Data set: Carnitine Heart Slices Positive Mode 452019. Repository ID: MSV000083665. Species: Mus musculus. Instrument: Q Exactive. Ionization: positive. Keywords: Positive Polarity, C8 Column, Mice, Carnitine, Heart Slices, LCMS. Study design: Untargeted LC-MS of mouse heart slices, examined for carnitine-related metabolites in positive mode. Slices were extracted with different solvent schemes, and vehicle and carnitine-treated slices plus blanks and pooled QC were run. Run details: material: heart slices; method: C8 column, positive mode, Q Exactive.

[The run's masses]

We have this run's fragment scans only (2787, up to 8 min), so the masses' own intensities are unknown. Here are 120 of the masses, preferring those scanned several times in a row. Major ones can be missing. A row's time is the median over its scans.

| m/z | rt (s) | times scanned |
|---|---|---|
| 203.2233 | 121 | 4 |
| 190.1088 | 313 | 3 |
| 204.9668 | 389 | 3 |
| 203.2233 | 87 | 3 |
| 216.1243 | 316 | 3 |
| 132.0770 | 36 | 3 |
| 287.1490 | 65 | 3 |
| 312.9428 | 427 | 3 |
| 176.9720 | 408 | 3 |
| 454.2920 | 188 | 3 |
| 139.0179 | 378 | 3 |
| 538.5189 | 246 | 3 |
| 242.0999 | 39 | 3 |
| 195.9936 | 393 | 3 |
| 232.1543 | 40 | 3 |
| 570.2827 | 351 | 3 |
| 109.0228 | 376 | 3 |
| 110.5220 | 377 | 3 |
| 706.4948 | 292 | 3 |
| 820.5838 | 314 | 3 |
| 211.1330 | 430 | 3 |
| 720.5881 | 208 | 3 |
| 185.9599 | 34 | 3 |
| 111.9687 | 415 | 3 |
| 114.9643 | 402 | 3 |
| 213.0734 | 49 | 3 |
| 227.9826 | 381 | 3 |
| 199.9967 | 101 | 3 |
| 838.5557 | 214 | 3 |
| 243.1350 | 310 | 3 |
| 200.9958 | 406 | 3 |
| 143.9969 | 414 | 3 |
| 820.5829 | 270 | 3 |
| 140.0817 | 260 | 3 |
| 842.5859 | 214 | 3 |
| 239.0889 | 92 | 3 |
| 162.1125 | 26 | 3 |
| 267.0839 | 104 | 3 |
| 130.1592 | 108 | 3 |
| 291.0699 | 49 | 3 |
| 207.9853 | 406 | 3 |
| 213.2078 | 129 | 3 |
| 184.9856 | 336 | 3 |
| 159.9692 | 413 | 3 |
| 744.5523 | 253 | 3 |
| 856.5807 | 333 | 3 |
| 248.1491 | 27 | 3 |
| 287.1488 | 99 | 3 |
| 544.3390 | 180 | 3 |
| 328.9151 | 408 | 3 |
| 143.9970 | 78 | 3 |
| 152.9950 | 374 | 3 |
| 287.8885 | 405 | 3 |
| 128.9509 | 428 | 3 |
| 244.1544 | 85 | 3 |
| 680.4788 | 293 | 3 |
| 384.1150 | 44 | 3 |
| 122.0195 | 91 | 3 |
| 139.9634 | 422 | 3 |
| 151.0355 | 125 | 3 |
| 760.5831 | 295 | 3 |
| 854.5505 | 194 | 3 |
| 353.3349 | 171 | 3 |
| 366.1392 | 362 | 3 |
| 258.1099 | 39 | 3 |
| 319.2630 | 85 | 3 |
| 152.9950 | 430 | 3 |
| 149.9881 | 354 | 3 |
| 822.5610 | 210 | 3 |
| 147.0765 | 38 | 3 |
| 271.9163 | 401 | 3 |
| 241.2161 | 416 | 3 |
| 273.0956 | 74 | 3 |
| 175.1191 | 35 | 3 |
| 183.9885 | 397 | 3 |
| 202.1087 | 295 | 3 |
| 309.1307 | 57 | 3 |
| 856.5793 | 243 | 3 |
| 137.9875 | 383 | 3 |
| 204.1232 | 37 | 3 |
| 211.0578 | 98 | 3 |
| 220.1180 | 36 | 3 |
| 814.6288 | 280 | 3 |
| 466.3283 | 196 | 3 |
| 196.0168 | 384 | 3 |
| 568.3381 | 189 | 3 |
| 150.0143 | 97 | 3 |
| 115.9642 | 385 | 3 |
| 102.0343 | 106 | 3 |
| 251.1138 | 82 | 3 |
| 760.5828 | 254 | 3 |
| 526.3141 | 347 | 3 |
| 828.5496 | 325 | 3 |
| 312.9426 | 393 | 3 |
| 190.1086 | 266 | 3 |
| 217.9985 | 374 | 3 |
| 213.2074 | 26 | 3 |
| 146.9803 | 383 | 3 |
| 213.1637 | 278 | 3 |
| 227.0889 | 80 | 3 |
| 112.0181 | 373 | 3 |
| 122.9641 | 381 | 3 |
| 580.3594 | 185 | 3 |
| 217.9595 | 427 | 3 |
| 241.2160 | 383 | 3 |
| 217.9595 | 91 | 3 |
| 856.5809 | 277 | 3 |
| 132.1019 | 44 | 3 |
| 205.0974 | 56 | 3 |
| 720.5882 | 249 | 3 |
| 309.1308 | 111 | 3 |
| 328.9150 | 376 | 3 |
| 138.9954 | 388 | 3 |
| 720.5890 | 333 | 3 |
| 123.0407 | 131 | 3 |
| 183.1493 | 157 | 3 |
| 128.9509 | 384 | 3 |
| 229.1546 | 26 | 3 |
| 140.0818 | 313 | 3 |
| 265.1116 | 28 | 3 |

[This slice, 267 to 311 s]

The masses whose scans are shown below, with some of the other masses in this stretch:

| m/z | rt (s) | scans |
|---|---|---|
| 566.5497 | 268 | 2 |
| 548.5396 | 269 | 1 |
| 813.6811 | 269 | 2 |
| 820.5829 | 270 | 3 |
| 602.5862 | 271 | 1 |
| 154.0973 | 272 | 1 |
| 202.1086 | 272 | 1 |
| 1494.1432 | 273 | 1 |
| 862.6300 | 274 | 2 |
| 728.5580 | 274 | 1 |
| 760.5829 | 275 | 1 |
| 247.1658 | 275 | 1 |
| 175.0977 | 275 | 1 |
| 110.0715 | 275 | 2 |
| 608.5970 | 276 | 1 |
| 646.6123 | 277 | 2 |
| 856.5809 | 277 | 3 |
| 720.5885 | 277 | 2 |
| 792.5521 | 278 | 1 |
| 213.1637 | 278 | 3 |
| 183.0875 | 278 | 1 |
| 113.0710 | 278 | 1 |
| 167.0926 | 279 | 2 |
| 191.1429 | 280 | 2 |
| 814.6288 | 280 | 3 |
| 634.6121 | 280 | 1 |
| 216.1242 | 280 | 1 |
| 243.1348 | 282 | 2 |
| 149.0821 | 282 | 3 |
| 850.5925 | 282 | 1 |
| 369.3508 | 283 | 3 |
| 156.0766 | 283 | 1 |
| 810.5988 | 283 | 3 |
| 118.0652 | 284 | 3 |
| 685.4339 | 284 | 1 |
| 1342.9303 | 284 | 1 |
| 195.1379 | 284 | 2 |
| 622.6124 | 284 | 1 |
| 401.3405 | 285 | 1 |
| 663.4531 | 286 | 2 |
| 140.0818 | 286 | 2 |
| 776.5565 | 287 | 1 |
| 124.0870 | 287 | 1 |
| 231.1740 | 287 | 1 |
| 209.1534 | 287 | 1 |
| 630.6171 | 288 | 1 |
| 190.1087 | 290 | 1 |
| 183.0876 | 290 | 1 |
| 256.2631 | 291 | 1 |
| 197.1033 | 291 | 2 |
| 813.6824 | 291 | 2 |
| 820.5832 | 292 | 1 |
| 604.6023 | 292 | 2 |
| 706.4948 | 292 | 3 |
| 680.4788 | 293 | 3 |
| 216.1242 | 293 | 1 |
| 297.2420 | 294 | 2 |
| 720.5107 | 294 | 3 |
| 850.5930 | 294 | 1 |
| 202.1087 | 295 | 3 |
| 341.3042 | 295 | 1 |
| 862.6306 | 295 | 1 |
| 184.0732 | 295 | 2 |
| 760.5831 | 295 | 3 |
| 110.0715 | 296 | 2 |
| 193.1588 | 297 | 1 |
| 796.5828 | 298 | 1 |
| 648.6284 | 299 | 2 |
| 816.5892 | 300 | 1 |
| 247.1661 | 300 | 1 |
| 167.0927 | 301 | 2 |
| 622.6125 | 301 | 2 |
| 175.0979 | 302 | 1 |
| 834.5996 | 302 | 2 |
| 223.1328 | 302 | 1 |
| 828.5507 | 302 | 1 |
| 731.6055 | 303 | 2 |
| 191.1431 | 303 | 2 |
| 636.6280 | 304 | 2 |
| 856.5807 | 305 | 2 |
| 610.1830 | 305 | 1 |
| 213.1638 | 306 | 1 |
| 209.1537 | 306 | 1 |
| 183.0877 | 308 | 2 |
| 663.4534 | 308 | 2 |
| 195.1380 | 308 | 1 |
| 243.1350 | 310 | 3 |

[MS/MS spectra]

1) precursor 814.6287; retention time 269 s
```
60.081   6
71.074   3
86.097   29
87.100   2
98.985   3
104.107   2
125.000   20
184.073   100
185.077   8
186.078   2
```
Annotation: Fragments are those of a phosphatidylcholine. Mass fits PC 38:2, C46H88NO8P, as [M+H]+. Sum composition; the individual chains are not resolved.
Fragment ions: 60.081 C3H10N+ | 86.097 C5H12N+ | 125.000 C2H6O4P+ | 184.073 C5H15NO4P+

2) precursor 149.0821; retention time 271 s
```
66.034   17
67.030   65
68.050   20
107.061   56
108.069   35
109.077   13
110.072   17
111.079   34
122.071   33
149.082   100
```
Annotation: The ion is C7H9N4+.
Fragment ions: 66.034 C4H4N+ (loss of C3H5N3) | 67.030 C3H3N2+ (loss of C4H6N2) | 68.050 C4H6N+ (loss of C3H3N3) | 107.061 C6H7N2+ (loss of CH2N2) | 108.069 C6H8N2+• | 109.077 C6H9N2+ (loss of CN2) | 110.072 C5H8N3+ (loss of C2HN) | 122.071 C6H8N3+ (loss of HCN) | 149.082 precursor

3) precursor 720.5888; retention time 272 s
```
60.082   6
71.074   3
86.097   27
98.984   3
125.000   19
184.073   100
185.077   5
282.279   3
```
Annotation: Lipid: PC O-32:0 (C40H82NO7P, [M+H]+). Only the total of carbons and double bonds is known.
Fragment ions: 60.082 C3H10N+ | 86.097 C5H12N+ | 125.000 C2H6O4P+ | 184.073 C5H15NO4P+

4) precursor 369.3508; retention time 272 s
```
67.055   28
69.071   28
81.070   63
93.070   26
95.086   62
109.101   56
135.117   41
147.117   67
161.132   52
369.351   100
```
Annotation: The ion is C27H45+. Class: Steroids and steroid derivatives.
Fragment ions: 67.055 C5H7+ | 69.071 C5H9+ | 81.070 C6H9+ | 93.070 C7H9+ | 95.086 C7H11+ | 109.101 C8H13+ | 135.117 C10H15+ | 147.117 C11H15+ | 161.132 C12H17+ | 369.351 precursor

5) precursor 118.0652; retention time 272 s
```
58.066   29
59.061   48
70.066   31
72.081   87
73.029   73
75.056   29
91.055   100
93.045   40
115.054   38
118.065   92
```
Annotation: The ion is C8H8N+. A better scan would help confirm this.

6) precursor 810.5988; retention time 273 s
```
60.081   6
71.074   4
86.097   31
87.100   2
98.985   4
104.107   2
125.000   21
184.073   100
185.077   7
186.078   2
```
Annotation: Level 3: PC 38:4 | C46H84NO8P | [M+H]+.
Fragment ions: 60.081 C3H10N+ | 86.097 C5H12N+ | 125.000 C2H6O4P+ | 184.073 C5H15NO4P+

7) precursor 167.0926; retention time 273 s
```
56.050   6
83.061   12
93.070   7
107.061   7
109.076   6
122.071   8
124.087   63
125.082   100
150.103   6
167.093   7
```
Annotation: Ion C7H11N4O+, likely [M+H]+ of C7H10N4O; structure open. Class: Organonitrogen compounds.
Ranked candidates for C7H10N4O [M+H]+: 0.06 CC(=O)Nc1nc(C)nc(C)n1 (in silico) | 0.05 CC(=O)Nc1nnc(C)c(C)n1 (in silico) | 0.04 N-[6-(methylamino)pyrimidin-4-yl]acetamide, CNc1cc(NC(C)=O)ncn1 | 0.85 something else
Fragment ions: 56.050 C3H6N+ (loss of C4H5N3O) | 83.061 C4H7N2+ (loss of C3H4N2O) | 107.061 C6H7N2+ (loss of CH4N2O) | 109.076 C6H9N2+ (loss of CH2N2O) | 122.071 C6H8N3+ (loss of CH3NO) | 124.087 C6H10N3+ (loss of HNCO) | 125.082 C5H9N4+ (loss of C2H2O) | 167.093 precursor

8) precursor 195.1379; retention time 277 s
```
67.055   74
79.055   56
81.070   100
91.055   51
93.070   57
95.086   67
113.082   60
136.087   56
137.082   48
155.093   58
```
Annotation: Small ions: 136.087 C7H10N3+, 95.086 C7H11+, 93.070 C7H9+, 91.055 C7H7+, 81.070 C6H9+, 79.055 C6H7+, 67.055 C5H7+. Often a marker: 91.055 (benzyl or tropylium); isomers are possible. No formula scored well. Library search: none.

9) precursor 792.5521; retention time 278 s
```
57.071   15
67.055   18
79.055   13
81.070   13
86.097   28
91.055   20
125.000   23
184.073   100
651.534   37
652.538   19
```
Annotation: Ion formula probably C45H79NO8P+. Class: Glycerophospholipids.
Fragment ions: 57.071 C4H9+ | 67.055 C5H7+ | 79.055 C6H7+ | 81.070 C6H9+ | 86.097 C5H12N+ | 91.055 C7H7+ | 125.000 C2H6O4P+ | 184.073 C5H15NO4P+

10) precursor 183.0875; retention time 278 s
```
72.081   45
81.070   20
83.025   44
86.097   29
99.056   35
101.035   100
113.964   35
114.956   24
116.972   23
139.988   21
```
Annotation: Ion formula probably C7H11N4O2+. The call may need more than this one scan.
Fragment ions: 72.081 C4H10N+ (loss of C3HN3O2) | 83.025 C3H3N2O+ (loss of C4H8N2O) | 99.056 C4H7N2O+ (loss of C3H4N2O) | 101.035 C3H5N2O2+ (loss of C4H6N2)

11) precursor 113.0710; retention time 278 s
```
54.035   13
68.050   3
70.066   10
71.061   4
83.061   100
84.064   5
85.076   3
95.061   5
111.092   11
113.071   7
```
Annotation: The ion is C5H9N2O+.
Ranked candidates for C5H8N2O [M+H]+: 0.24 2H-pyrimidin-1-ylmethanol, OCN1C=CC=NC1 | 0.03 N#CCCN1COC1 (in silico) | 0.73 something else
Fragment ions: 54.035 C3H4N+ (loss of C2H5NO) | 70.066 C4H8N+ (loss of HNCO) | 71.061 C3H7N2+ (loss of C2H2O) | 83.061 C4H7N2+ (loss of CH2O) | 95.061 C5H7N2+ (loss of H2O) | 113.071 precursor

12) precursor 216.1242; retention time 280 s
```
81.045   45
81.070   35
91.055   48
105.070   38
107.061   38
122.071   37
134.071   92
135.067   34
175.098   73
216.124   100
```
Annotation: Ion formula probably C11H14N5+.
Fragment ions: 81.045 C4H5N2+ (loss of C7H9N3) | 81.070 C6H9+ (loss of C5H5N5) | 91.055 C7H7+ (loss of C4H7N5) | 105.070 C8H9+ (loss of C3H5N5) | 107.061 C6H7N2+ (loss of C5H7N3) | 122.071 C6H8N3+ (loss of C5H6N2) | 134.071 C7H8N3+ (loss of C4H6N2) | 135.067 C6H7N4+ (loss of C5H7N) | 175.098 C9H11N4+ (loss of C2H3N) | 216.124 precursor

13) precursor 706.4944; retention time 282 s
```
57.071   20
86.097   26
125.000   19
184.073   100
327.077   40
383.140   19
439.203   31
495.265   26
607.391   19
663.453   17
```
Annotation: Small ions: 86.097 C5H12N+, 57.071 C4H9+. No formula scored well. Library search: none.

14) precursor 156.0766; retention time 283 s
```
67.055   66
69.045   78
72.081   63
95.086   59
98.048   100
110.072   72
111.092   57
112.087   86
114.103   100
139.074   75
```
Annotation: Tentatively histidine, NC(Cc1c[nH]cn1)C(=O)O (C6H9N3O2, [M+H]+).
Ranked candidates for C6H9N3O2 [M+H]+: 0.64 histidine, NC(Cc1c[nH]cn1)C(=O)O | 0.36 something else
Fragment ions: 67.055 C5H7+ (loss of CH3N3O2) | 69.045 C3H5N2+ (loss of C3H5NO2) | 72.081 C4H10N+ (loss of C2N2O2) | 110.072 C5H8N3+ (loss of CH2O2) | 112.087 C5H10N3+ (loss of CO2) | 139.074 C6H9N3O+•

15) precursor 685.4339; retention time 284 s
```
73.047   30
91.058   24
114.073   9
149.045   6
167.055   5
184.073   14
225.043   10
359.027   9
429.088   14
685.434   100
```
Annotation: Likely siloxane background ion.

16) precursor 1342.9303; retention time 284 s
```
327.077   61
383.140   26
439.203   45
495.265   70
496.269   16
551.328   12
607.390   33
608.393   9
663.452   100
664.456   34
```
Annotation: Ion formula probably C84H130NO8P2+. Class: Organic phosphoric acids and derivatives. This ion alone may not settle the call.

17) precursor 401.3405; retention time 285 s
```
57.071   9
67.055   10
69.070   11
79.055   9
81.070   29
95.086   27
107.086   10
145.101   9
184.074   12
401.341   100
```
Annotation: Small ions: 145.101 C11H13+, 107.086 C8H11+, 95.086 C7H11+, 81.070 C6H9+, 79.055 C6H7+, 69.070 C5H9+, 67.055 C5H7+, 57.071 C4H9+. No formula scored well. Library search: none.

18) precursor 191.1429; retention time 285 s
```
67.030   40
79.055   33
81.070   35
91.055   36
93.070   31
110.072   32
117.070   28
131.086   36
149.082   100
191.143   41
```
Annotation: Ion formula probably C13H19O+.
Fragment ions: 79.055 C6H7+ (loss of C7H12O) | 81.070 C6H9+ (loss of C7H10O) | 91.055 C7H7+ (loss of C6H12O) | 93.070 C7H9+ (loss of C6H10O) | 117.070 C9H9+ (loss of C4H10O) | 131.086 C10H11+ (loss of C3H8O) | 191.143 precursor

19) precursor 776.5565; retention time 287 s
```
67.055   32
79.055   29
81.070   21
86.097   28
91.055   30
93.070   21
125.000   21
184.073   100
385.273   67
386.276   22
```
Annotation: Ion formula probably C45H79NO7P+. Class: Glycerophospholipids.
Fragment ions: 67.055 C5H7+ | 79.055 C6H7+ | 81.070 C6H9+ | 86.097 C5H12N+ | 91.055 C7H7+ | 93.070 C7H9+ | 125.000 C2H6O4P+ | 184.073 C5H15NO4P+

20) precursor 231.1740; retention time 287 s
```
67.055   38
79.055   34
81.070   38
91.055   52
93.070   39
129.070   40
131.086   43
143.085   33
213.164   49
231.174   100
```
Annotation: The ion is C16H23O+.
Fragment ions: 67.055 C5H7+ (loss of C11H16O) | 79.055 C6H7+ (loss of C10H16O) | 81.070 C6H9+ (loss of C10H14O) | 91.055 C7H7+ (loss of C9H16O) | 93.070 C7H9+ (loss of C9H14O) | 129.070 C10H9+ (loss of C6H14O) | 131.086 C10H11+ (loss of C6H12O) | 143.085 C11H11+ (loss of C5H12O) | 213.164 C16H21+ (loss of H2O) | 231.174 precursor

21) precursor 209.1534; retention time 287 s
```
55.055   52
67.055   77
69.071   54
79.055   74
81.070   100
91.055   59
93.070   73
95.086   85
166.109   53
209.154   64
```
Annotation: Small ions: 95.086 C7H11+, 93.070 C7H9+, 91.055 C7H7+, 81.070 C6H9+, 79.055 C6H7+, 69.071 C5H9+, 67.055 C5H7+, 55.055 C4H7+. Often a marker: 91.055 (benzyl or tropylium); isomers are possible. No formula scored well. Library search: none.

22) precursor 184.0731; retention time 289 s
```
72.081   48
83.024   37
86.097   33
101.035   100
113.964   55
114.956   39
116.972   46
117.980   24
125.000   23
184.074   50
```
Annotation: The ion is C5H15NO4P+. May be an in-source fragment.

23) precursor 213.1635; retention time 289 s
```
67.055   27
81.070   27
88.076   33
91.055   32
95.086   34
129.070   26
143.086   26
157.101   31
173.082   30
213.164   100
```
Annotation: Neutral losses: C4H8 to 157.101. Small ions: 157.101 C12H13+, 143.086 C11H11+, 129.070 C10H9+, 95.086 C7H11+, 91.055 C7H7+, 81.070 C6H9+, 67.055 C5H7+. Often a marker: 91.055 (benzyl or tropylium); isomers are possible. No formula scored well. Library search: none.

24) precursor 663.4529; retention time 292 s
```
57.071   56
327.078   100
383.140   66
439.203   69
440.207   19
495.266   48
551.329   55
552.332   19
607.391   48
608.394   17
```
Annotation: Tentative: Tris(2,4-di-tert-butylphenyl)phosphate (C42H63O4P, [M+H]+), CC(C)(C)c1ccc(OP(=O)(Oc2ccc(C(C)(C)C)cc2C(C)(C)C)Oc2ccc(C(C)(C)C)cc2C(C)(C)C)c(C(C)(C)C)c1, or a close isomer. Compound class: Organic acids and derivatives / Organic phosphoric acids and derivatives.
Fragment ions: 327.078 C18H16O4P+ | 383.140 C22H24O4P+ | 439.203 C26H32O4P+ | 495.266 C30H40O4P+ (loss of C12H24) | 551.329 C34H48O4P+ (loss of C8H16) | 607.391 C38H56O4P+ (loss of C4H8)

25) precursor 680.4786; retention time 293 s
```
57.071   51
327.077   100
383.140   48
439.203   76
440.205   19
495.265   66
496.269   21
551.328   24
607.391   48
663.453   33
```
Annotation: [M+NH4]+ of C42H63O4P, probably Tris(2,4-di-tert-butylphenyl)phosphate, CC(C)(C)c1ccc(OP(=O)(Oc2ccc(C(C)(C)C)cc2C(C)(C)C)Oc2ccc(C(C)(C)C)cc2C(C)(C)C)c(C(C)(C)C)c1. Class: Organic phosphoric acids and derivatives.
Ranked candidates for C42H63O4P [M+NH4]+: 0.72 Tris(2,4-di-tert-butylphenyl)phosphate, CC(C)(C)c1ccc(OP(=O)(Oc2ccc(C(C)(C)C)cc2C(C)(C)C)Oc2ccc(C(C)(C)C)cc2C(C)(C)C)c(C(C)(C)C)c1 | 0.28 something else
Fragment ions: 57.071 C4H9+ | 327.077 C18H16O4P+ | 439.203 C26H32O4P+ | 495.265 C30H40O4P+ (loss of C12H27N) | 551.328 C34H48O4P+ (loss of C8H19N) | 607.391 C38H56O4P+ (loss of C4H11N) | 663.453 C42H64O4P+ (loss of NH3)

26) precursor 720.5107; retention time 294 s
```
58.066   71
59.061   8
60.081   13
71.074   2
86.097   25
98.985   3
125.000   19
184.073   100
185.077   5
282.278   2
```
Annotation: Small ions: 86.097 C5H12N+, 60.081 C3H10N+, 59.061 C2H7N2+, 58.066 C3H8N+. No formula scored well. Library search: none.

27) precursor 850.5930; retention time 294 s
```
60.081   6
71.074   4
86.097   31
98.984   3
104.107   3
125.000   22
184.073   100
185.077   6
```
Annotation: A weak lead: PC 40:6;O, C48H84NO9P, [M+H]+.
Fragment ions: 60.081 C3H10N+ | 86.097 C5H12N+ | 125.000 C2H6O4P+ | 184.073 C5H15NO4P+

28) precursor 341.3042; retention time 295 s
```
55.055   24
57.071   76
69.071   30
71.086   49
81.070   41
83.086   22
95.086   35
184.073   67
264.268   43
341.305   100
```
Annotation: Small ions: 95.086 C7H11+, 83.086 C6H11+, 81.070 C6H9+, 71.086 C5H11+, 69.071 C5H9+, 57.071 C4H9+, 55.055 C4H7+. No formula scored well. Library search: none.

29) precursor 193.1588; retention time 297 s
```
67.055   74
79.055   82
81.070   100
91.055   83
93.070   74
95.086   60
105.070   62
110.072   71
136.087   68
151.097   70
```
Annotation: Small ions: 136.087 C7H10N3+, 105.070 C8H9+, 95.086 C7H11+, 93.070 C7H9+, 91.055 C7H7+, 81.070 C6H9+, 79.055 C6H7+, 67.055 C5H7+. Often a marker: 91.055 (benzyl or tropylium); isomers are possible. No formula scored well. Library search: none.

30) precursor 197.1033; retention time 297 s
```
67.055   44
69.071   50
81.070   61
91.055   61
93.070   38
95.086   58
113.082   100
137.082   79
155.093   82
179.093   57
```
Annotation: Ion C8H13N4O2+, likely [M+H]+ of C8H12N4O2; structure open. A better scan would help confirm this.
Fragment ions: 67.055 C5H7+ (loss of C3H6N4O2) | 69.071 C5H9+ (loss of C3H4N4O2) | 81.070 C6H9+ (loss of C2H4N4O2) | 113.082 C4H9N4+ (loss of C4H4O2) | 137.082 C6H9N4+ (loss of C2H4O2) | 155.093 C6H11N4O+ (loss of C2H2O) | 179.093 C8H11N4O+ (loss of H2O)

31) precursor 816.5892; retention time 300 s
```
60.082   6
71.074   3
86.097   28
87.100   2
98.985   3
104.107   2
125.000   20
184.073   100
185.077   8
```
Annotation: Ion formula probably C46H84NNaO7P+. Class: Glycerophospholipids.
Fragment ions: 60.082 C3H10N+ | 86.097 C5H12N+

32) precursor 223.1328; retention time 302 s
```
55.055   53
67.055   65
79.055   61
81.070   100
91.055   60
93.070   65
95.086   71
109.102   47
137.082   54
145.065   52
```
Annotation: Ion formula probably C13H19O3+.
Fragment ions: 55.055 C4H7+ (loss of C9H12O3) | 67.055 C5H7+ (loss of C8H12O3) | 79.055 C6H7+ (loss of C7H12O3) | 81.070 C6H9+ (loss of C7H10O3) | 91.055 C7H7+ (loss of C6H12O3) | 93.070 C7H9+ (loss of C6H10O3) | 95.086 C7H11+ (loss of C6H8O3) | 109.102 C8H13+ (loss of C5H6O3) | 145.065 C10H9O+

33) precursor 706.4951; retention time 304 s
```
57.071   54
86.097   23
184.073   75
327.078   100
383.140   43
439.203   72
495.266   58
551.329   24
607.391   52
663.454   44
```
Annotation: Small ions: 86.097 C5H12N+, 57.071 C4H9+. No formula scored well. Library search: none.

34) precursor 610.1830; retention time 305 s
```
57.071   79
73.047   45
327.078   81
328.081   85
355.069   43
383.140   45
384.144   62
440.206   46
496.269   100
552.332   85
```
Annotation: Likely siloxane background ion. A better scan would help confirm this.

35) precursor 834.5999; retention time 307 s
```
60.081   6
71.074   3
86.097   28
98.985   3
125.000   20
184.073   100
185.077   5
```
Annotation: Fragments are those of a phosphatidylcholine. Mass fits PC 40:6, C48H84NO8P, as [M+H]+.
Fragment ions: 60.081 C3H10N+ | 86.097 C5H12N+ | 125.000 C2H6O4P+ | 184.073 C5H15NO4P+

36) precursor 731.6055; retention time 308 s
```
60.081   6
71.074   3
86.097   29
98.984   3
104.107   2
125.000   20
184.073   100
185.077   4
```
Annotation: [M+H]+ of SM 36:1;O2, C41H83N2O6P (rule-based lipid annotation).
Fragment ions: 60.081 C3H10N+ | 86.097 C5H12N+ | 125.000 C2H6O4P+ | 184.073 C5H15NO4P+

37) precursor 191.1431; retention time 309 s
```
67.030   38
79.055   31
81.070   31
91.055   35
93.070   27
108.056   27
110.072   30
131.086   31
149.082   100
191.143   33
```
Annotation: Ion formula probably C13H19O+.

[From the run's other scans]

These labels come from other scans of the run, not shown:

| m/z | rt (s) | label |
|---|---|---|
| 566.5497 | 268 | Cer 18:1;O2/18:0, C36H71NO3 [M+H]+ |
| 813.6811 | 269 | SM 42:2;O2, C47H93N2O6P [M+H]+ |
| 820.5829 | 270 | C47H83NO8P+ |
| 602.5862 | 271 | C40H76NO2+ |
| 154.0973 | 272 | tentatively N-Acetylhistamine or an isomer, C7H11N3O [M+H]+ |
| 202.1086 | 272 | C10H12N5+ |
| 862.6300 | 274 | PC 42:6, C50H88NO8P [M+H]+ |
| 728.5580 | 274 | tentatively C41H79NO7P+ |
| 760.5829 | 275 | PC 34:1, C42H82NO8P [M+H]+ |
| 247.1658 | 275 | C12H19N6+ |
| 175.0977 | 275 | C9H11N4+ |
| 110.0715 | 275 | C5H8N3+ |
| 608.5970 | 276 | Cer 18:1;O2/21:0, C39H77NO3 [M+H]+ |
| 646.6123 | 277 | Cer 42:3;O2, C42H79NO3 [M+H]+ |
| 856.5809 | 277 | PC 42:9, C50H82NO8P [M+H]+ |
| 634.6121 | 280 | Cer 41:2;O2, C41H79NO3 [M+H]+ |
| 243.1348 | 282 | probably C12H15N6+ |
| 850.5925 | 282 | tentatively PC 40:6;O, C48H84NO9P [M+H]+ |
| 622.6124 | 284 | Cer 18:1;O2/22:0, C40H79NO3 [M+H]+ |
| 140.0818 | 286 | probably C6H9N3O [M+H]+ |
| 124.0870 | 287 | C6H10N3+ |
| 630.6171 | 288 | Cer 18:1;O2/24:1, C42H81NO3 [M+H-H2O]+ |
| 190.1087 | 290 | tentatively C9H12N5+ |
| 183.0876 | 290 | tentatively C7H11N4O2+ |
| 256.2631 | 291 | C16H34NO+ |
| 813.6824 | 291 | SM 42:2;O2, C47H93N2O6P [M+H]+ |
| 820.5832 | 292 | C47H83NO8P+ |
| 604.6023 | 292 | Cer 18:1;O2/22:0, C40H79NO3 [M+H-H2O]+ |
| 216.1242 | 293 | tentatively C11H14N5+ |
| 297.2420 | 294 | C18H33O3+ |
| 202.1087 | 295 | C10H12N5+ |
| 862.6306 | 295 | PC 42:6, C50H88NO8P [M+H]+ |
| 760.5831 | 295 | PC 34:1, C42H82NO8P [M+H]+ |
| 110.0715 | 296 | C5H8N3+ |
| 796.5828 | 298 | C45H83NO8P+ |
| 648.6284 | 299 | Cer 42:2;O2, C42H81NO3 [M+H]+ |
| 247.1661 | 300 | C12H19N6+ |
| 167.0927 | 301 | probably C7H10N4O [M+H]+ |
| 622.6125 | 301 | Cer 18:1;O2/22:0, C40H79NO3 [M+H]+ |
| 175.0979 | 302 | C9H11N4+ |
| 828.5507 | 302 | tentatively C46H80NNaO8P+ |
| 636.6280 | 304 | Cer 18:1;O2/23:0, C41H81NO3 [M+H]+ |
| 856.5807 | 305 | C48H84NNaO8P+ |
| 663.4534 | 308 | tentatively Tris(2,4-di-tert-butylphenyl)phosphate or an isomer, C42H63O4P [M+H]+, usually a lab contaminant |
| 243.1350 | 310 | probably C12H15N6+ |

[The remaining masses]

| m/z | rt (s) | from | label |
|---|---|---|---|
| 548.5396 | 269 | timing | probably [M+H-H2O]+ of the molecule that gives 566.5497 (Cer 18:1;O2/18:0) |
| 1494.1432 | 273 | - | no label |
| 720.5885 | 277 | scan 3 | PC O-32:0, C40H82NO7P [M+H]+ |
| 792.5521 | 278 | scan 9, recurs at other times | tentatively C45H79NO8P+ (perhaps background, or a peak's tail) |
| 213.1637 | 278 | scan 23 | no label |
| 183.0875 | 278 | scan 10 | tentatively C7H11N4O2+ |
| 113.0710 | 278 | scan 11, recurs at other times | C5H9N2O+ (perhaps background, or a peak's tail) |
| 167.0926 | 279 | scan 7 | probably C7H10N4O [M+H]+ |
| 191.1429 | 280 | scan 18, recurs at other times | tentatively C13H19O+ (perhaps background, or a peak's tail) |
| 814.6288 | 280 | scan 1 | PC 38:2, C46H88NO8P [M+H]+ |
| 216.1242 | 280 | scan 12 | tentatively C11H14N5+ |
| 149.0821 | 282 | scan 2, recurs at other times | C7H9N4+ (perhaps background, or a peak's tail) |
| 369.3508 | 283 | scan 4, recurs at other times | C27H45+ (perhaps background, or a peak's tail) |
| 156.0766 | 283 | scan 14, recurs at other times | tentatively histidine, C6H9N3O2 [M+H]+ (perhaps background, or a peak's tail) |
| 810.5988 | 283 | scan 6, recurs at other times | PC 38:4, C46H84NO8P [M+H]+ (perhaps background, or a peak's tail) |
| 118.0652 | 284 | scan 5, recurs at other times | probably C8H8N+ (perhaps background, or a peak's tail) |
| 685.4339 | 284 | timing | probably [M+Na]+ of the molecule that gives 663.4531 (tentatively Tris(2,4-di-tert-butylphenyl)phosphate or an isomer), usually a lab contaminant |
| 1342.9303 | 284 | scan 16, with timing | probably [2M+NH4]+ of the molecule that gives 663.4531 (tentatively Tris(2,4-di-tert-butylphenyl)phosphate or an isomer), usually a lab contaminant |
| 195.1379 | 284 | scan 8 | no label |
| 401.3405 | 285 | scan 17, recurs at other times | no label (perhaps background, or a peak's tail) |
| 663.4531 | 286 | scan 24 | tentatively Tris(2,4-di-tert-butylphenyl)phosphate or an isomer, C42H63O4P [M+H]+, usually a lab contaminant |
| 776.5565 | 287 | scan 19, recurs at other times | tentatively C45H79NO7P+ (perhaps background, or a peak's tail) |
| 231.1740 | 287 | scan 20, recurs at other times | C16H23O+ (perhaps background, or a peak's tail) |
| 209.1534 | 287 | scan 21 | no label |
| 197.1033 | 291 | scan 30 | probably C8H12N4O2 [M+H]+ |
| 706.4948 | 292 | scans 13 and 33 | no label |
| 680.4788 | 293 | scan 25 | likely Tris(2,4-di-tert-butylphenyl)phosphate, C42H63O4P [M+NH4]+, usually a lab contaminant |
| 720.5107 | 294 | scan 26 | no label |
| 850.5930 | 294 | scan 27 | tentatively PC 40:6;O, C48H84NO9P [M+H]+ |
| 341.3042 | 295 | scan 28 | no label |
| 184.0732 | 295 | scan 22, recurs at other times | probably C5H15NO4P+ (perhaps background, or a peak's tail) |
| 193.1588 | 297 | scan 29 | no label |
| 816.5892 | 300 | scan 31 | tentatively C46H84NNaO7P+ |
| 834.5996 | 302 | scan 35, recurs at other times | PC 40:6, C48H84NO8P [M+H]+ (perhaps background, or a peak's tail) |
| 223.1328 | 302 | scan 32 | tentatively C13H19O3+ |
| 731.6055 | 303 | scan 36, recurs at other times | SM 36:1;O2, C41H83N2O6P [M+H]+ (perhaps background, or a peak's tail) |
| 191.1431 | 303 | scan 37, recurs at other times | tentatively C13H19O+ (perhaps background, or a peak's tail) |
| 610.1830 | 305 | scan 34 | probably a siloxane background ion |
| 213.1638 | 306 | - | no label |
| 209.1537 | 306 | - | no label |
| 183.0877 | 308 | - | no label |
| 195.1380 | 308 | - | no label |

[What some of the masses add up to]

- At 268 s, 2 masses probably come from one molecule, Cer 18:1;O2/18:0 (C36H71NO3): 566.5497 [M+H]+ and 548.5396 [M+H-H2O]+.
- At 286 s, 3 masses probably come from one molecule, tentatively Tris(2,4-di-tert-butylphenyl)phosphate or an isomer (C42H63O4P), usually a lab contaminant: 663.4531 [M+H]+, 685.4339 [M+Na]+ and 1342.9303 [2M+NH4]+.